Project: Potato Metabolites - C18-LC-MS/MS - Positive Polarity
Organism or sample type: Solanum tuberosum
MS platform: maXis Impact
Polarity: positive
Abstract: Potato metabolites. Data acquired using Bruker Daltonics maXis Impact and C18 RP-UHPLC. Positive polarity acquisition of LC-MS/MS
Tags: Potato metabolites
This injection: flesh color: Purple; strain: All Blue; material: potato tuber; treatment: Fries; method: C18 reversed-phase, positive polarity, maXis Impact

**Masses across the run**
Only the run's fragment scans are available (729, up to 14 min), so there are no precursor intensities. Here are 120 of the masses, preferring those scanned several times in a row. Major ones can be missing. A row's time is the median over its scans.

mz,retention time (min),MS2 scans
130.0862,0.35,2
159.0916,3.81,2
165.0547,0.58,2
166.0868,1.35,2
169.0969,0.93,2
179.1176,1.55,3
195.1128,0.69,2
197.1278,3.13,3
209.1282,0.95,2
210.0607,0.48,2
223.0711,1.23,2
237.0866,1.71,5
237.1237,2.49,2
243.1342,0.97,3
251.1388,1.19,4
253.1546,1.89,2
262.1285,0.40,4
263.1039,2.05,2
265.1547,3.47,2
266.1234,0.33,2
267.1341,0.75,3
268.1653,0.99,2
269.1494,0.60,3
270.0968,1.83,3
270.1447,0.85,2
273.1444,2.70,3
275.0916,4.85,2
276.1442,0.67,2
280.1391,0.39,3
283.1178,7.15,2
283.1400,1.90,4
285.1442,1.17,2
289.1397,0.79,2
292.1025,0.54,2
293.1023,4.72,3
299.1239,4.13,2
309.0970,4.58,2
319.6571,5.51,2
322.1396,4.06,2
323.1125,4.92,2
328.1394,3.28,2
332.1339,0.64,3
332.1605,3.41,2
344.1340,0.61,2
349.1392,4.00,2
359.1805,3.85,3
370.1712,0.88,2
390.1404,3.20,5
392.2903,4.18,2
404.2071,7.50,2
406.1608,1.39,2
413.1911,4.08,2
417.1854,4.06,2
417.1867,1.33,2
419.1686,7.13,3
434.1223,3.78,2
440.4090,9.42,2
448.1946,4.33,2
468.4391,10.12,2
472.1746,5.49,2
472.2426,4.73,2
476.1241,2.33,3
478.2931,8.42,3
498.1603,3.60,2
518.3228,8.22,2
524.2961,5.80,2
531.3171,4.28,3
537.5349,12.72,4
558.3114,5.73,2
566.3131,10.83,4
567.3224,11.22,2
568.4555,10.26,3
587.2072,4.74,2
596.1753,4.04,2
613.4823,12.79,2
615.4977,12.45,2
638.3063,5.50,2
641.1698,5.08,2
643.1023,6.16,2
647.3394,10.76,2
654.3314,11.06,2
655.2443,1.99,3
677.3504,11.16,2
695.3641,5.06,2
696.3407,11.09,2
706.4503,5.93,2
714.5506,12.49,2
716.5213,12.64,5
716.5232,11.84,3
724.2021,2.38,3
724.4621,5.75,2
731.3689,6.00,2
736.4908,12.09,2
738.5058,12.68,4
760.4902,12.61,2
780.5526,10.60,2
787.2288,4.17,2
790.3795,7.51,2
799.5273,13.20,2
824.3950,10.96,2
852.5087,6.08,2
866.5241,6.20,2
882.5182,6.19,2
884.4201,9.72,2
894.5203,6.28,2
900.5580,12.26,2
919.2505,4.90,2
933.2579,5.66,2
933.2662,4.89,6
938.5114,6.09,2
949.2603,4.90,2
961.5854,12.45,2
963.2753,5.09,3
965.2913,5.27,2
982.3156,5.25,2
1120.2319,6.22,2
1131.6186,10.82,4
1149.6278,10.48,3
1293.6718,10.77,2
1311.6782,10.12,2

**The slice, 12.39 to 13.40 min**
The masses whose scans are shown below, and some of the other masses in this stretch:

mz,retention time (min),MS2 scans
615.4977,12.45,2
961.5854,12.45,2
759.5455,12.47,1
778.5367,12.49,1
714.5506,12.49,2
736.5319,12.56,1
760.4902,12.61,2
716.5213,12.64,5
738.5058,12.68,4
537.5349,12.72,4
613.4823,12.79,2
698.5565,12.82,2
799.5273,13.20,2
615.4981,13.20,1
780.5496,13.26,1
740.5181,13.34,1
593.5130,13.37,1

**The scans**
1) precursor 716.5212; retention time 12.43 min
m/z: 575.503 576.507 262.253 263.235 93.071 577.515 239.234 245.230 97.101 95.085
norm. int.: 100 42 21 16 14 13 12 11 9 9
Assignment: Lipid: PE 34:2 (C39H74NO8P, [M+H]+).
Annotated peaks: 93.071 C7H9+ | 95.085 C7H11+ | 97.101 C7H13+ | 262.253 C18H32N+ | 263.235 C18H31O+ | 575.503 C37H67O4+ | 577.515 C37H69O4+

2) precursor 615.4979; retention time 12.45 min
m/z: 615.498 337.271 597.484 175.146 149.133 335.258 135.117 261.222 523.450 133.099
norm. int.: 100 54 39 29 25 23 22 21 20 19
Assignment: Ion formula probably C39H67O5+.
Annotated peaks: 135.117 C10H15+ | 149.133 C11H17+ | 261.222 C18H29O+ | 335.258 C21H35O3+ | 337.271 C21H37O3+ | 523.450 C36H59O2+ (loss of C3H8O3) | 597.484 C39H65O4+ (loss of H2O) | 615.498 C39H67O5+ precursor

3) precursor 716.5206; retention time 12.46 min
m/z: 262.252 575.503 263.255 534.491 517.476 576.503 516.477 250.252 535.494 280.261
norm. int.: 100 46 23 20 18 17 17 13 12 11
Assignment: Lipid: PE 34:2 (C39H74NO8P, [M+H]+).
Annotated peaks: 250.252 C17H32N+ | 262.252 C18H32N+ | 280.261 C18H34NO+ | 516.477 C34H62NO2+ | 575.503 C37H67O4+

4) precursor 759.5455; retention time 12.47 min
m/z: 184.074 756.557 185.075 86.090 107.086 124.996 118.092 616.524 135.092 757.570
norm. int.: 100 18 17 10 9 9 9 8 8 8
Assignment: A weak lead: SM 39:8;O2, C44H75N2O6P, [M+H]+. Confidence 0.65.
Annotated peaks: 107.086 C8H11+ | 135.092 C8H11N2+

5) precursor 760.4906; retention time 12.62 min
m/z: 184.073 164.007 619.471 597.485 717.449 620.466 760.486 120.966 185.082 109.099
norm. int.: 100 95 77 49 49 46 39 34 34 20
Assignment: Elutes with scan 1, and the two masses fit one molecule, C39H74NO8P, as [M+H]+ there and [M+2Na-H]+ here. Without that clue: Ion formula C41H72NNaO8P+; adduct and structure open. Confidence 0.98. Class: Glycerophospholipids.
Annotated peaks: 164.007 C2H8NNaO4P+ | 185.082 C9H13O4+ | 717.449 C39H67NaO8P+ (loss of C2H5N) | 760.486 C41H72NNaO8P+ precursor

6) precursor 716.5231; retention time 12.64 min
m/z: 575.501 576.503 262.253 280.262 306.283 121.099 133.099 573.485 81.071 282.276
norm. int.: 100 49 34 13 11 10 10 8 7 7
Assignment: Lipid: PE 34:2 (C39H74NO8P, [M+H]+).
Annotated peaks: 262.253 C18H32N+ | 280.262 C18H34NO+ | 573.485 C37H65O4+ | 575.501 C37H67O4+

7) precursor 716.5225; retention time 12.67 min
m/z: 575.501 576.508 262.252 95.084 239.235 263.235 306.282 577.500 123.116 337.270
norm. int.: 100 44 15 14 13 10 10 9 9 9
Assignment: phosphatidylethanolamine; PE 34:2; C39H74NO8P; [M+H]+. Sum composition; the individual chains are not resolved.
Annotated peaks: 123.116 C9H15+ | 239.235 C16H31O+ | 262.252 C18H32N+ | 263.235 C18H31O+ | 575.501 C37H67O4+ | 576.508 C33H71NO4P+

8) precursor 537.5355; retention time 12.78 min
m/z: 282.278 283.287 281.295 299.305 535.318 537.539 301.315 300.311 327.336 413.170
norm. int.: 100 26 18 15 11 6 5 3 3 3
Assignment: [M+H]+ of C34H68N2O2; a weak lead is N-[2-(hexadecanoylamino)ethyl]hexadecanamide, CCCCCCCCCCCCCCCC(=O)NCCNC(=O)CCCCCCCCCCCCCCC or something close to it. Confidence 0.65. Class: Fatty Acyls.
Annotated peaks: 281.295 C18H37N2+ | 282.278 C18H36NO+ | 299.305 C18H39N2O+ | 537.539 C34H69N2O2+ precursor

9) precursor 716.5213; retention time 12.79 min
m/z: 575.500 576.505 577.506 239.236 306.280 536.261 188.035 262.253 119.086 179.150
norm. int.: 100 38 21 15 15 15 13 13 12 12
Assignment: Lipid: PE 34:2 (C39H74NO8P, [M+H]+).
Annotated peaks: 119.086 C9H11+ | 188.035 C10H6NO3+ | 239.236 C16H31O+ | 262.253 C18H32N+ | 306.280 C20H36NO+ | 575.500 C37H67O4+

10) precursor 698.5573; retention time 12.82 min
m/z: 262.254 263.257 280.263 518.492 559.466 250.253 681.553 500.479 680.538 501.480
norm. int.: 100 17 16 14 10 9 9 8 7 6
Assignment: Likely formula C40H75NO8 ([M+H]+, ion C40H76NO8+). Confidence 0.95. Class: Sphingolipids.
Annotated peaks: 250.253 C17H32N+ | 262.254 C18H32N+ | 280.263 C18H34NO+ | 518.492 C34H64NO2+

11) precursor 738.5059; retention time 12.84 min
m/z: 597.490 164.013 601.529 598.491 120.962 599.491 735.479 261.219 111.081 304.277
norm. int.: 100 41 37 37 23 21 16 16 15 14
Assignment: This mass peaks at the same time as that of scan 1, and the two masses fit one molecule, C39H74NO8P, as [M+H]+ there and [M+Na]+ here. The ion is then C39H74NNaO8P+.
Annotated peaks: 111.081 C7H11O+ | 601.529 C36H74O4P+

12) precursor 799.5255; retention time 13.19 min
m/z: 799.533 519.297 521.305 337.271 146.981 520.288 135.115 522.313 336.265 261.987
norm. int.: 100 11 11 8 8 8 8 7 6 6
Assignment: No confident match or formula.

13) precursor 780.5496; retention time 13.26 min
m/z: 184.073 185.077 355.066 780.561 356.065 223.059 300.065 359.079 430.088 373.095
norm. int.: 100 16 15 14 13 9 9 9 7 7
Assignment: Lipid: PC 36:5 (C44H78NO8P, [M+H]+).
Annotated peaks: 184.073 C5H15NO4P+ | 223.059 C11H11O5+ | 780.561 C44H79NO8P+ precursor

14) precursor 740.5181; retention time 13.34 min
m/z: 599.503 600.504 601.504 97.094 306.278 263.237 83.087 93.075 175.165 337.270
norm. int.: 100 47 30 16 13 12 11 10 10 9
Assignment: Fragments are those of a phosphatidylethanolamine. Mass fits PE 36:4, C41H74NO8P, as [M+H]+.
Annotated peaks: 263.237 C18H31O+ | 306.278 C20H36NO+ | 599.503 C39H67O4+

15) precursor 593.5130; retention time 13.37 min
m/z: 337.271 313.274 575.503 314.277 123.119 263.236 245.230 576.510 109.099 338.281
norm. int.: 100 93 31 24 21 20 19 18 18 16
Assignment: Likely formula C37H68O5 ([M+H]+, ion C37H69O5+). Confidence 0.95. Class: Glycerolipids.
Annotated peaks: 263.236 C18H31O+ | 313.274 C19H37O3+ | 337.271 C21H37O3+ | 575.503 C37H67O4+ (loss of H2O) | 576.510 C37H68O4+•

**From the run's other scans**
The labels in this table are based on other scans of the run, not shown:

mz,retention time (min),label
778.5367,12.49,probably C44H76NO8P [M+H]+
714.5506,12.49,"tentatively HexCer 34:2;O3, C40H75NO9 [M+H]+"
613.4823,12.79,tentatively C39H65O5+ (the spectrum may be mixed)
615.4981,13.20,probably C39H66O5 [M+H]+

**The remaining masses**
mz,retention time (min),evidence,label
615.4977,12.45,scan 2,tentatively C39H67O5+
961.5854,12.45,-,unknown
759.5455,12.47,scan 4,"tentatively SM 39:8;O2, C44H75N2O6P [M+H]+"
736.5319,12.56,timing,probably [M+Na]+ of the molecule that gives 714.5506 (tentatively HexCer 34:2;O3)
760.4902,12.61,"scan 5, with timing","C41H72NNaO8P+, though it may just be [M+2Na-H]+ of the molecule that gives 716.5213 (PE 34:2)"
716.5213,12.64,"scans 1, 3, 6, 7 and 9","PE 34:2, C39H74NO8P [M+H]+"
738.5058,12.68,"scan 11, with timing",probably [M+Na]+ of the molecule that gives 716.5213 (PE 34:2)
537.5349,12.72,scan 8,"tentatively N-[2-(hexadecanoylamino)ethyl]hexadecanamide or an isomer, C34H68N2O2 [M+H]+, usually a lab contaminant"
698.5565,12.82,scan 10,probably C40H75NO8 [M+H]+
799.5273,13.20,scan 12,unknown
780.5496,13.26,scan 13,"PC 36:5, C44H78NO8P [M+H]+"
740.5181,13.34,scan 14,"PE 36:4, C41H74NO8P [M+H]+"
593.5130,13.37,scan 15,probably C37H68O5 [M+H]+

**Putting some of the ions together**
- At 12.49 min, 2 masses probably come from one molecule, tentatively HexCer 34:2;O3 (C40H75NO9): 714.5506 [M+H]+ and 736.5319 [M+Na]+.
- At 12.64 min, 2 masses probably come from one molecule, PE 34:2 (C39H74NO8P): 716.5213 [M+H]+ and 738.5058 [M+Na]+.